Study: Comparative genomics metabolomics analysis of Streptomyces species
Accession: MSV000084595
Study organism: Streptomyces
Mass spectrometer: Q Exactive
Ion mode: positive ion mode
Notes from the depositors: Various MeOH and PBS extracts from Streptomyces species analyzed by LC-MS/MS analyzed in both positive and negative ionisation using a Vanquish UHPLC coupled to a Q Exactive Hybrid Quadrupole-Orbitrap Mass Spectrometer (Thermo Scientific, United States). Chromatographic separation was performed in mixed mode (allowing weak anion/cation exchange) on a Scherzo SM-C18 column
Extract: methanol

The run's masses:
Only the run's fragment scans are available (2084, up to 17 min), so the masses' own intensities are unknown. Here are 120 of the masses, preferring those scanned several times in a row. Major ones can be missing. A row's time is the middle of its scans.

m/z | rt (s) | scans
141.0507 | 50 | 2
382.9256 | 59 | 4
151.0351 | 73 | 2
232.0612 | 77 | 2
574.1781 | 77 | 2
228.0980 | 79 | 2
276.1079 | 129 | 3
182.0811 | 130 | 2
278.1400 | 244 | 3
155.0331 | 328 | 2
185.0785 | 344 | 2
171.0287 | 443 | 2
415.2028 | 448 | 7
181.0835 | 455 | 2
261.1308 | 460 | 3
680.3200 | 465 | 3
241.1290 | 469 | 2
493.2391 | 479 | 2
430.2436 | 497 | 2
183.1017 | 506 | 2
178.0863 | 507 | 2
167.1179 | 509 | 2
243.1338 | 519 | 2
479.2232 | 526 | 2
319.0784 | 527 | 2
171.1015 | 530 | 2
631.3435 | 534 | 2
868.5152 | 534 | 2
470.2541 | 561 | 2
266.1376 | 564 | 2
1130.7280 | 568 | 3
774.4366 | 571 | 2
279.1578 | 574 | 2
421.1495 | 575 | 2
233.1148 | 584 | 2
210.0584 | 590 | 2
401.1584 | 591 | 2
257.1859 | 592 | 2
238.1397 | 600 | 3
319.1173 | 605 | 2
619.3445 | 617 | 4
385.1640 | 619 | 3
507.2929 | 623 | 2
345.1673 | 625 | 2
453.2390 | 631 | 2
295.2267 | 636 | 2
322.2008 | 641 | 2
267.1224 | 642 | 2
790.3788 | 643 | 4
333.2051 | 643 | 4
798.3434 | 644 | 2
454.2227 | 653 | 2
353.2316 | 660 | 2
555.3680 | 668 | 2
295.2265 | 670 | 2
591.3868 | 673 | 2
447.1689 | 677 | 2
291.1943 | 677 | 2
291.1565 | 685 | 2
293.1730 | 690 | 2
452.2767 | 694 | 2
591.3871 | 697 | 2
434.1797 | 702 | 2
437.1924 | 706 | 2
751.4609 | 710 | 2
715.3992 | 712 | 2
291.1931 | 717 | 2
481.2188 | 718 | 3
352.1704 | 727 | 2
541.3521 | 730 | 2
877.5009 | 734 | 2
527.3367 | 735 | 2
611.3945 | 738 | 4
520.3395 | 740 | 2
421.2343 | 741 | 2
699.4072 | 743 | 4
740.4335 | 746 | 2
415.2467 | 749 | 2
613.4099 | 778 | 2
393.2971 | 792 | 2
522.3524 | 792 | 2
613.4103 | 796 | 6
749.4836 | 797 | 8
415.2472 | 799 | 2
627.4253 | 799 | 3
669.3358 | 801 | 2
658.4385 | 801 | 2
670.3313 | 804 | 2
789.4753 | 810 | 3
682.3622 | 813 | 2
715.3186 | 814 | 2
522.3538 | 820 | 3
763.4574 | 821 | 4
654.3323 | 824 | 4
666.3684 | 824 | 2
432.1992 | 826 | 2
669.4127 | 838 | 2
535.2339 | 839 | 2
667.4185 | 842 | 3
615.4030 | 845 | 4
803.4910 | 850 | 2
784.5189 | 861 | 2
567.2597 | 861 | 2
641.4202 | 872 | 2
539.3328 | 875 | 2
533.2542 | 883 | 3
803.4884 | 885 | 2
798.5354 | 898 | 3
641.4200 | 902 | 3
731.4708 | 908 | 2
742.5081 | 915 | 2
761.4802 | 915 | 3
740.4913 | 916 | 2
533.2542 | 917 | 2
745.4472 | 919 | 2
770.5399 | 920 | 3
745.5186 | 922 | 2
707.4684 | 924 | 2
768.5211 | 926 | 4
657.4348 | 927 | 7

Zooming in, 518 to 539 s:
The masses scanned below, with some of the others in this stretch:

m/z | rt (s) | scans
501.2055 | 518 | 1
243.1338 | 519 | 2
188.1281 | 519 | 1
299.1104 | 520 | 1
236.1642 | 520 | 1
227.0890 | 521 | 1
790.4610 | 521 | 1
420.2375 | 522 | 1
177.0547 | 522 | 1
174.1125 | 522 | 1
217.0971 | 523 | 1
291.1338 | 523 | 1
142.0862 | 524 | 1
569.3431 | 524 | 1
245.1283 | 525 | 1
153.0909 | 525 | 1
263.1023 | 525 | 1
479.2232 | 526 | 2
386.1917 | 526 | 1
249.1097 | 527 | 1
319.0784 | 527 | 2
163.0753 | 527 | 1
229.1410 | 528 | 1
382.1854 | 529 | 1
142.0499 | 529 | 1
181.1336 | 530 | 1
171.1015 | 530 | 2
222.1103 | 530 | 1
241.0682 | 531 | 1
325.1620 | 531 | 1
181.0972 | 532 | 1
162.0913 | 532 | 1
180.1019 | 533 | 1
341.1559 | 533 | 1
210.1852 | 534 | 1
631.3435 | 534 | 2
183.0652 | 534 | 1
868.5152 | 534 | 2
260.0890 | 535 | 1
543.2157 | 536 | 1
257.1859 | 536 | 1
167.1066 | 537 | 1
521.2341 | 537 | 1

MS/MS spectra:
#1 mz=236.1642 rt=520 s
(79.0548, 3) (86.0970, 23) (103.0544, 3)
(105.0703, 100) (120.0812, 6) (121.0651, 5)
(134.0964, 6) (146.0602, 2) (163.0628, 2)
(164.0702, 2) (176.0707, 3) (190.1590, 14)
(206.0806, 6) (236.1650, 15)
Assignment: Likely formula C14H21NO2 ([M+H]+, ion C14H22NO2+). Estimated probability 0.99.
Annotated peaks: m/z 236.1650 precursor; m/z 190.1590 C13H20N+; m/z 134.0964 C9H12N+; m/z 121.0651 C8H9O+; m/z 120.0812 C8H10N+; m/z 105.0703 C8H9+; m/z 86.0970 C5H12N+

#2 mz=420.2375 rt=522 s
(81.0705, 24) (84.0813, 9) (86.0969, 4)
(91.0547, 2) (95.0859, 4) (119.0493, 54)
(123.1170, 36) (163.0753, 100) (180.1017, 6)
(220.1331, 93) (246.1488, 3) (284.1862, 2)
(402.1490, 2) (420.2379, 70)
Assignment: Likely formula C23H33NO6 ([M+H]+, ion C23H34NO6+). Estimated probability 0.92.
Annotated peaks: m/z 420.2379 precursor; m/z 220.1331 C13H18NO2+; m/z 180.1017 C10H14NO2+; m/z 163.0753 C10H11O2+; m/z 123.1170 C9H15+; m/z 119.0493 C8H7O+; m/z 84.0813 C5H10N+; m/z 81.0705 C6H9+
Candidates for C23H33NO6 [M+H]+, with the chance of each: Cc1ccc(C(=O)OCCN2C(C)(C)CC(OC(=O)CCC(=O)O)CC2(C)C)cc1 (in silico): 16%; other: 84%

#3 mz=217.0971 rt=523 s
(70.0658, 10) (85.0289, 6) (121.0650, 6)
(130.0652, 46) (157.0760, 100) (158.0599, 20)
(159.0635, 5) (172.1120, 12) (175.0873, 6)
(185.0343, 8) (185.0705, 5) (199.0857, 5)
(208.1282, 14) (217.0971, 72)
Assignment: Ion formula C12H13N2O2+; adduct and structure open. Estimated probability 1.00.
Annotated peaks: m/z 217.0971 precursor; m/z 185.0705 C11H9N2O+; m/z 175.0873 C10H11N2O+; m/z 158.0599 C10H8NO+; m/z 157.0760 C10H9N2+; m/z 130.0652 C9H8N+; m/z 121.0650 C8H9O+; m/z 85.0289 C4H5O2+; m/z 70.0658 C4H8N+

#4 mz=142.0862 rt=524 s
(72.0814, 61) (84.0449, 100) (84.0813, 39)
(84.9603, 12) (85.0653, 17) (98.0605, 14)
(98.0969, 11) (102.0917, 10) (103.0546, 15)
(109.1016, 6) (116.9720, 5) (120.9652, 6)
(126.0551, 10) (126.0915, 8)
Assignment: Ion formula C7H12NO2+; adduct and structure open. Estimated probability 1.00.
Annotated peaks: m/z 126.0551 C6H8NO2+; m/z 98.0969 C6H12N+; m/z 98.0605 C5H8NO+; m/z 85.0653 C5H9O+; m/z 84.0813 C5H10N+; m/z 84.0449 C4H6NO+; m/z 72.0814 C4H10N+

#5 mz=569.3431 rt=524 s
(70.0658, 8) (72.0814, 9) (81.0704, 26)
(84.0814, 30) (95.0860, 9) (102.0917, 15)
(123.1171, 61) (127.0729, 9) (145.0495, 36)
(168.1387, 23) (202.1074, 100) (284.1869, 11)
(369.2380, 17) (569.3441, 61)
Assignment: Low-mass fragments fit 168.1387 C10H18NO+, 123.1171 C9H15+, 102.0917 C5H12NO+, 95.0860 C7H11+, 84.0814 C5H10N+, 81.0704 C6H9+, 72.0814 C4H10N+, 70.0658 C4H8N+. Often a marker: 84.0814 (lysine or pipecolate immonium); isomers are possible.

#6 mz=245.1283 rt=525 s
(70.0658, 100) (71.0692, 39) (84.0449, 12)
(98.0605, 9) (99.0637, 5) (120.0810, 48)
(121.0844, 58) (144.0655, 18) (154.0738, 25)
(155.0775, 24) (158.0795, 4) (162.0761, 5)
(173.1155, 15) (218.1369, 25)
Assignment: [M+H]+ of C14H16N2O2; probably cyclo(L-Phe-D-Pro), O=C1NC(Cc2ccccc2)C(=O)N2CCCC12 or a near isomer. Estimated probability 0.86. Class: Carboxylic acids and derivatives.
Annotated peaks: m/z 154.0738 C7H10N2O2+•; m/z 120.0810 C8H10N+; m/z 98.0605 C5H8NO+; m/z 84.0449 C4H6NO+; m/z 70.0658 C4H8N+

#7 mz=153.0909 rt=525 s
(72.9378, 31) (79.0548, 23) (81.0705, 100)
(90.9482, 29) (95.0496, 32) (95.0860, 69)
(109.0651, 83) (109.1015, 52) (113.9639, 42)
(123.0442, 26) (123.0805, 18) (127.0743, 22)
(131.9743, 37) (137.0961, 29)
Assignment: Ion formula C9H13O2+; adduct and structure open. Estimated probability 1.00.
Annotated peaks: m/z 123.0805 C8H11O+; m/z 123.0442 C7H7O2+; m/z 109.1015 C8H13+; m/z 109.0651 C7H9O+; m/z 95.0860 C7H11+; m/z 95.0496 C6H7O+; m/z 81.0705 C6H9+; m/z 79.0548 C6H7+
Candidates, with the chance of each: Cc1ccc(C(C)CC=O)o1 as [M+H]+: 5%; 4-methoxy-2-propyl-2,3-dihydropyran-6-one, CCCC1CC(OC)=CC(=O)O1 as [M+H-H2O]+: 4%; 4-hydroxybut-2-enyl 2-methylbut-2-enoate, CC=C(C)C(=O)OCC=CCO as [M+H-H2O]+: 4%; other: 87%

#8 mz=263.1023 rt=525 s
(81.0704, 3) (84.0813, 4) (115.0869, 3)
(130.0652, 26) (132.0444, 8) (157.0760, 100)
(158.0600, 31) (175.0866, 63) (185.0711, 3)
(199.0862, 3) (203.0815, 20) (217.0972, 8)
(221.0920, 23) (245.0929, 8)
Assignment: Likely formula C13H14N2O4 ([M+H]+, ion C13H15N2O4+). Estimated probability 0.98. Class: Indoles and derivatives.
Annotated peaks: m/z 245.0929 C13H13N2O3+; m/z 221.0920 C11H13N2O3+; m/z 217.0972 C12H13N2O2+; m/z 203.0815 C11H11N2O2+; m/z 175.0866 C10H11N2O+; m/z 158.0600 C10H8NO+; m/z 157.0760 C10H9N2+; m/z 132.0444 C8H6NO+; m/z 130.0652 C9H8N+
Candidates for C13H14N2O4 [M+H]+, with the chance of each: CC(=O)N1C(C(=O)O)CC2(O)c3ccccc3NC12: 40%; 2-acetamido-3-(2-oxo-1,3-dihydroindol-3-yl)propanoic acid, CC(=O)NC(CC1C(=O)Nc2ccccc21)C(=O)O: 16%; other: 44%

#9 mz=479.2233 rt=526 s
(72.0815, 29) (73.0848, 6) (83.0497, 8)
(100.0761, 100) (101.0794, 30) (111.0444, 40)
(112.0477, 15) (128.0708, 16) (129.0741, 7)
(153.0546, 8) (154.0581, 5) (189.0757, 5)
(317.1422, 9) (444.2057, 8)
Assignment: Tentative composition C20H35N2O11+. Another ion of the same compound would help confirm this. Estimated probability 0.77.
Annotated peaks: m/z 189.0757 C8H13O5+; m/z 153.0546 C8H9O3+; m/z 128.0708 C6H10NO2+; m/z 111.0444 C6H7O2+; m/z 100.0761 C5H10NO+; m/z 83.0497 C5H7O+; m/z 72.0815 C4H10N+

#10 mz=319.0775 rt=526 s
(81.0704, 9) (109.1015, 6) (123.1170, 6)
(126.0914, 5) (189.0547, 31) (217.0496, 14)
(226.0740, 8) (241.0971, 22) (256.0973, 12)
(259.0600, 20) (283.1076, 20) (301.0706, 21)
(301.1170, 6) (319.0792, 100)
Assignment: Low-mass fragments fit 109.1015 C8H13+, 81.0704 C6H9+.

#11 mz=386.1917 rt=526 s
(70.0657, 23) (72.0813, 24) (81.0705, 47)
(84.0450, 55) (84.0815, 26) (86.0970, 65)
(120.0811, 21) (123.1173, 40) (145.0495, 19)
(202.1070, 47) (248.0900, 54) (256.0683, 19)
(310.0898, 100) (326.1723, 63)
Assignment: Likely formula C17H27N3O7 ([M+H]+, ion C17H28N3O7+). This scan alone may not settle the call. Estimated probability 0.73.
Annotated peaks: m/z 326.1723 C15H24N3O5+; m/z 202.1070 C9H16NO4+; m/z 145.0495 C6H9O4+; m/z 123.1173 C9H15+; m/z 120.0811 C8H10N+; m/z 86.0970 C5H12N+; m/z 84.0815 C5H10N+; m/z 84.0450 C4H6NO+; m/z 81.0705 C6H9+; m/z 72.0813 C4H10N+; m/z 70.0657 C4H8N+

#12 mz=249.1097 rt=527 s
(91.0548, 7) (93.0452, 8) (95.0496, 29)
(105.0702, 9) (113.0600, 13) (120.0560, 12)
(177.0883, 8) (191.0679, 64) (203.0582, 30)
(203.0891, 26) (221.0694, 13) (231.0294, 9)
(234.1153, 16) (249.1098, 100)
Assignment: Likely formula C12H18O4 ([M+Na]+, ion C12H18NaO4+). Estimated probability 0.93.
Annotated peaks: m/z 249.1098 precursor; m/z 191.0679 C9H12NaO3+; m/z 177.0883 C9H14NaO2+; m/z 113.0600 C6H9O2+; m/z 105.0702 C8H9+; m/z 95.0496 C6H7O+; m/z 91.0548 C7H7+

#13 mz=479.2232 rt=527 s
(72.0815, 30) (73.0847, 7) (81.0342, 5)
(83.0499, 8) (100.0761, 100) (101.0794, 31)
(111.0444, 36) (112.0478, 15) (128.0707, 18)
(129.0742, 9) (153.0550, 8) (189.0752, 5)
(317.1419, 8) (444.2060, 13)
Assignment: Tentative composition C20H35N2O11+. Another ion of the same compound would help confirm this. Estimated probability 0.77.
Annotated peaks: m/z 153.0550 C8H9O3+; m/z 128.0707 C6H10NO2+; m/z 111.0444 C6H7O2+; m/z 100.0761 C5H10NO+; m/z 83.0499 C5H7O+; m/z 81.0342 C5H5O+; m/z 72.0815 C4H10N+

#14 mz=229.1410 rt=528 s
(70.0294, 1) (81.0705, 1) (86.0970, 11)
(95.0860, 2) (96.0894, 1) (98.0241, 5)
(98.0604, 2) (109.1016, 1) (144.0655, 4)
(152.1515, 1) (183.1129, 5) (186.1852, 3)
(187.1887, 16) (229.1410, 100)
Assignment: Low-mass fragments fit 86.0970 C5H12N+. Often a marker: 86.0970 (leucine or isoleucine immonium); isomers are possible.

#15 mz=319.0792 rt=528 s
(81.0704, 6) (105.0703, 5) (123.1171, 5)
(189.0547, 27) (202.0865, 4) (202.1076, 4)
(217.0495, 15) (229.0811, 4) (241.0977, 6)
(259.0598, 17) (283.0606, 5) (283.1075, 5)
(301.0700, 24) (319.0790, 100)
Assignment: Neutral losses: H2O to 301.0700, C2H4O2 to 259.0598. Low-mass fragments fit 105.0703 C8H9+, 81.0704 C6H9+.

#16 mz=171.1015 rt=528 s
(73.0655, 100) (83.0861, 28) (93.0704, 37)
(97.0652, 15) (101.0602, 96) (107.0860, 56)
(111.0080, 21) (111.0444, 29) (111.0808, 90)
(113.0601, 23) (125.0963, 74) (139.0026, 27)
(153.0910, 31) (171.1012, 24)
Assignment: Ion formula C9H15O3+; adduct and structure open. Estimated probability 0.99.
Annotated peaks: m/z 171.1012 precursor; m/z 153.0910 C9H13O2+; m/z 125.0963 C8H13O+; m/z 113.0601 C6H9O2+; m/z 111.0808 C7H11O+; m/z 111.0444 C6H7O2+; m/z 107.0860 C8H11+; m/z 101.0602 C5H9O2+; m/z 97.0652 C6H9O+; m/z 93.0704 C7H9+; m/z 83.0861 C6H11+; m/z 73.0655 C4H9O+

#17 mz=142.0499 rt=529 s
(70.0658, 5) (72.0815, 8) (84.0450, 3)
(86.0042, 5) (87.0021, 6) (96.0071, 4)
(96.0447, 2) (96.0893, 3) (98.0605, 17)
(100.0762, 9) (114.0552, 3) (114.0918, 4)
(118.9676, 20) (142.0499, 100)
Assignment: Ion formula C6H8NO3+; adduct and structure open. This scan alone may not settle the call.

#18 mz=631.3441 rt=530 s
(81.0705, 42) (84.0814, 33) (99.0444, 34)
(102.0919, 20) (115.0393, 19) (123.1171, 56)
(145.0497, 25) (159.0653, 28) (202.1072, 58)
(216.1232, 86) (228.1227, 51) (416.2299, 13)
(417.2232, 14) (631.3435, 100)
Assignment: Low-mass fragments fit 159.0653 C7H11O4+, 145.0497 C6H9O4+, 123.1171 C9H15+, 115.0393 C5H7O3+, 102.0919 C5H12NO+, 99.0444 C5H7O2+, 84.0814 C5H10N+, 81.0705 C6H9+. Often a marker: 84.0814 (lysine or pipecolate immonium); isomers are possible.

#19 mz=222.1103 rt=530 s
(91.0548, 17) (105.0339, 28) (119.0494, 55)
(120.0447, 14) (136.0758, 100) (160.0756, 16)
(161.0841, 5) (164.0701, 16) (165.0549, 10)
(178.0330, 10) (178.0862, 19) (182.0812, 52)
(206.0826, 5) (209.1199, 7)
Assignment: Likely formula C10H17NO3 ([M+Na]+, ion C10H17NNaO3+). Another ion of the same compound would help confirm this. Estimated probability 0.73.
Annotated peaks: m/z 136.0758 C8H10NO+; m/z 120.0447 C7H6NO+; m/z 119.0494 C8H7O+; m/z 105.0339 C7H5O+; m/z 91.0548 C7H7+

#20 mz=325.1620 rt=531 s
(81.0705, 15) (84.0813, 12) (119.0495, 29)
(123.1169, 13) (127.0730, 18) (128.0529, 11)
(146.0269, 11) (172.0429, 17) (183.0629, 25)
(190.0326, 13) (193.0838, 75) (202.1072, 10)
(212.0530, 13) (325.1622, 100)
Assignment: Low-mass fragments fit 123.1169 C9H15+, 84.0813 C5H10N+, 81.0705 C6H9+. Often a marker: 84.0813 (lysine or pipecolate immonium); isomers are possible.

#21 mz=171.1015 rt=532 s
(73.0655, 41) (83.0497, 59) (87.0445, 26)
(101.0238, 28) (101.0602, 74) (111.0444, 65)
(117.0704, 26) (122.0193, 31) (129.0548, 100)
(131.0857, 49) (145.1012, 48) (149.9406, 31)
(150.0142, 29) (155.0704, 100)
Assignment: Neutral losses: C3H6 to 129.0548, 3 H2O to 117.0704. Low-mass fragments fit 155.0704 C8H11O3+, 129.0548 C6H9O3+, 111.0444 C6H7O2+, 101.0602 C5H9O2+, 101.0238 C4H5O3+, 87.0445 C4H7O2+, 83.0497 C5H7O+.

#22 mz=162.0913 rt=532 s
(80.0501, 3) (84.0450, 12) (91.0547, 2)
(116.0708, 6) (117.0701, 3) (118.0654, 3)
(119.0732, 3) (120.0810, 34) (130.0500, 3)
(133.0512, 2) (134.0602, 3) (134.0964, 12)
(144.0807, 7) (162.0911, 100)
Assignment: Ion formula C10H12NO+; adduct and structure open. Estimated probability 0.99.
Annotated peaks: m/z 162.0911 precursor; m/z 144.0807 C10H10N+; m/z 134.0964 C9H12N+; m/z 134.0602 C8H8NO+; m/z 120.0810 C8H10N+; m/z 118.0654 C8H8N+; m/z 117.0701 C9H9+; m/z 91.0547 C7H7+; m/z 84.0450 C4H6NO+; m/z 80.0501 C5H6N+

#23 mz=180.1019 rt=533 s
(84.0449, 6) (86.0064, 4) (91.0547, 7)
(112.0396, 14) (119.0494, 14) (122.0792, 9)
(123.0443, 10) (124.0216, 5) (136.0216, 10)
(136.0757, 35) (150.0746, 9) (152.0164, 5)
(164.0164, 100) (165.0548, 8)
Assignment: Likely formula C10H13NO2 ([M+H]+, ion C10H14NO2+). Some main peaks are unassigned, so the spectrum may be mixed.

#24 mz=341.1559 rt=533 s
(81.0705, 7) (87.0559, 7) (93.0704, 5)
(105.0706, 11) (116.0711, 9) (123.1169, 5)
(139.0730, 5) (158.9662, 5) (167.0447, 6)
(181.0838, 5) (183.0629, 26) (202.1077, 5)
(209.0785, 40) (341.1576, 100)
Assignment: Low-mass fragments fit 123.1169 C9H15+, 116.0711 C5H10NO2+, 105.0706 C8H9+, 93.0704 C7H9+, 87.0559 C3H7N2O+, 81.0705 C6H9+.

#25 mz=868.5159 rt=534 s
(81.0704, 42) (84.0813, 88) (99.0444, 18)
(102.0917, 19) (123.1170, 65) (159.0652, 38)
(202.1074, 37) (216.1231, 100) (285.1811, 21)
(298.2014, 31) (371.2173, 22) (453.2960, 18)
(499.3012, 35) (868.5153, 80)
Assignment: Low-mass fragments fit 123.1170 C9H15+, 102.0917 C5H12NO+, 99.0444 C5H7O2+, 84.0813 C5H10N+, 81.0704 C6H9+. Often a marker: 84.0813 (lysine or pipecolate immonium); isomers are possible.

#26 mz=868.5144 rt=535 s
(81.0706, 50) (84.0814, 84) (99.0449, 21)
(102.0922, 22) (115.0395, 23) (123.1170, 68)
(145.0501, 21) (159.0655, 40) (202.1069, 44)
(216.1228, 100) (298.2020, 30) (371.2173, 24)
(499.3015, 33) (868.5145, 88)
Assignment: Low-mass fragments fit 159.0655 C7H11O4+, 145.0501 C6H9O4+, 123.1170 C9H15+, 115.0395 C5H7O3+, 84.0814 C5H10N+, 81.0706 C6H9+. Often a marker: 84.0814 (lysine or pipecolate immonium); isomers are possible.

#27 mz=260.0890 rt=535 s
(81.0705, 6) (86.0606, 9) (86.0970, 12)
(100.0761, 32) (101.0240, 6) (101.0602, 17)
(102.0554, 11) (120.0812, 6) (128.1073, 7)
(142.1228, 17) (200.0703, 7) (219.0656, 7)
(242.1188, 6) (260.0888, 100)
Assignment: Tentative composition C12H15NNaO4+. Another ion of the same compound would help confirm this. Estimated probability 0.71.
Annotated peaks: m/z 260.0888 precursor; m/z 219.0656 C12H11O4+; m/z 200.0703 C12H10NO2+; m/z 120.0812 C8H10N+; m/z 102.0554 C4H8NO2+; m/z 101.0602 C5H9O2+; m/z 101.0240 C4H5O3+; m/z 100.0761 C5H10NO+; m/z 86.0970 C5H12N+; m/z 86.0606 C4H8NO+; m/z 81.0705 C6H9+

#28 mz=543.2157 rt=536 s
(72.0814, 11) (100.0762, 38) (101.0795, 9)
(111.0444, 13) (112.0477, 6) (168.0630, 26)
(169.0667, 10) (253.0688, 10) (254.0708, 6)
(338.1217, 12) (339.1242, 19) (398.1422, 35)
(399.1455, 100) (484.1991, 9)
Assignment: Likely formula C22H36N2O12 ([M+Na]+, ion C22H36N2NaO12+). Another ion of the same compound would help confirm this. Estimated probability 0.75.
Annotated peaks: m/z 398.1422 C16H25NNaO9+; m/z 339.1242 C20H19O5+; m/z 338.1217 C14H21NNaO7+; m/z 253.0688 C10H14NaO6+; m/z 168.0630 C6H11NNaO3+; m/z 111.0444 C6H7O2+; m/z 100.0762 C5H10NO+; m/z 72.0814 C4H10N+

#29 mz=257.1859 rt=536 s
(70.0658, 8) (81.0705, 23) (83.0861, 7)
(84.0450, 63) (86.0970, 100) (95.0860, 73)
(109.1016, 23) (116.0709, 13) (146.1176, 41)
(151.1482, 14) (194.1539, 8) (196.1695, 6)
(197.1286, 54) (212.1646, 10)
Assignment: Tentative composition C13H25N2O3+. Estimated probability 0.59.
Annotated peaks: m/z 212.1646 C12H22NO2+; m/z 197.1286 C10H17N2O2+; m/z 196.1695 C12H22NO+; m/z 194.1539 C12H20NO+; m/z 151.1482 C11H19+; m/z 146.1176 C7H16NO2+; m/z 116.0709 C5H10NO2+; m/z 109.1016 C8H13+; m/z 95.0860 C7H11+; m/z 86.0970 C5H12N+; m/z 84.0450 C4H6NO+; m/z 83.0861 C6H11+; m/z 81.0705 C6H9+; m/z 70.0658 C4H8N+

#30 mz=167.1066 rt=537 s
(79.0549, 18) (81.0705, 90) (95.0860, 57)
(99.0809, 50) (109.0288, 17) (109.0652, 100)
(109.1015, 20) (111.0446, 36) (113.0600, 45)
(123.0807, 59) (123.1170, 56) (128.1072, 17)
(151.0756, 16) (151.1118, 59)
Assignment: Likely formula C10H14O2 ([M+H]+, ion C10H15O2+). Estimated probability 0.74.
Annotated peaks: m/z 151.0756 C9H11O2+; m/z 123.1170 C9H15+; m/z 123.0807 C8H11O+; m/z 113.0600 C6H9O2+; m/z 111.0446 C6H7O2+; m/z 109.1015 C8H13+; m/z 109.0652 C7H9O+; m/z 109.0288 C6H5O2+; m/z 99.0809 C6H11O+; m/z 95.0860 C7H11+; m/z 81.0705 C6H9+; m/z 79.0549 C6H7+

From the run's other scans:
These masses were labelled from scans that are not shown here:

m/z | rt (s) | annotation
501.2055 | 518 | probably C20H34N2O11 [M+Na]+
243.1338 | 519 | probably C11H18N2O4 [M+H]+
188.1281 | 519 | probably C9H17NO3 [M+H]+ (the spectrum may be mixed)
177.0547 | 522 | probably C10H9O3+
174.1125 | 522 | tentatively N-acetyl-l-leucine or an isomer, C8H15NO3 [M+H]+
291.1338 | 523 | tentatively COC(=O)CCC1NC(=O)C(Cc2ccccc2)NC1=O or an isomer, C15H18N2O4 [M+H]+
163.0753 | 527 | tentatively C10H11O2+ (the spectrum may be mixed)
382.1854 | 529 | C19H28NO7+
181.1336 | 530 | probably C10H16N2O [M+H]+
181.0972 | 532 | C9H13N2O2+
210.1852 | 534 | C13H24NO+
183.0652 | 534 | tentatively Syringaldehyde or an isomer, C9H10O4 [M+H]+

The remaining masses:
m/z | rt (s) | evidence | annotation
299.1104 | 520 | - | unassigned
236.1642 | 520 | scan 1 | probably C14H21NO2 [M+H]+
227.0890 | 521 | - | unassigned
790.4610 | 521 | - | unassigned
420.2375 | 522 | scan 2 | probably C23H33NO6 [M+H]+
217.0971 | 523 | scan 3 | C12H13N2O2+
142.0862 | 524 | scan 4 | C7H12NO2+
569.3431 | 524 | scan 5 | unassigned
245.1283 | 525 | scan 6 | likely cyclo(L-Phe-D-Pro) or an isomer, C14H16N2O2 [M+H]+
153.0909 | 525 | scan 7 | C9H13O2+
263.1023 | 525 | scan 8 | probably C13H14N2O4 [M+H]+
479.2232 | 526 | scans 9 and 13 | tentatively C20H35N2O11+
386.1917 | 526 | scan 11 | probably C17H27N3O7 [M+H]+
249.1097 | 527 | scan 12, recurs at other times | probably C12H18O4 [M+Na]+ (perhaps background, or a peak's tail)
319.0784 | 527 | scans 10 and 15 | unassigned
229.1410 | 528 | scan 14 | unassigned
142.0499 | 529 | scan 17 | probably C6H8NO3+
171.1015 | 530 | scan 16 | C9H15O3+
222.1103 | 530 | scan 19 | probably C10H17NO3 [M+Na]+
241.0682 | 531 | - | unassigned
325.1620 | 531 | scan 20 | unassigned
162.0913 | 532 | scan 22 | C10H12NO+
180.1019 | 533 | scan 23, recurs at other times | probably C10H13NO2 [M+H]+ (the spectrum may be mixed) (perhaps background, or a peak's tail)
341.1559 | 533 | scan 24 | unassigned
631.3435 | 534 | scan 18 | unassigned
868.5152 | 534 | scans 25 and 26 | unassigned
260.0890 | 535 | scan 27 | tentatively C12H15NNaO4+
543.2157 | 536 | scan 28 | probably C22H36N2O12 [M+Na]+
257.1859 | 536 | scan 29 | tentatively C13H25N2O3+
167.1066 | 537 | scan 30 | probably C10H14O2 [M+H]+
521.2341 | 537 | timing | probably [M+H]+ of the molecule that gives 543.2157 (C22H36N2O12)

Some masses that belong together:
- At 536 s, 2 masses probably come from one molecule, C22H36N2O12: 543.2157 [M+Na]+ and 521.2341 [M+H]+.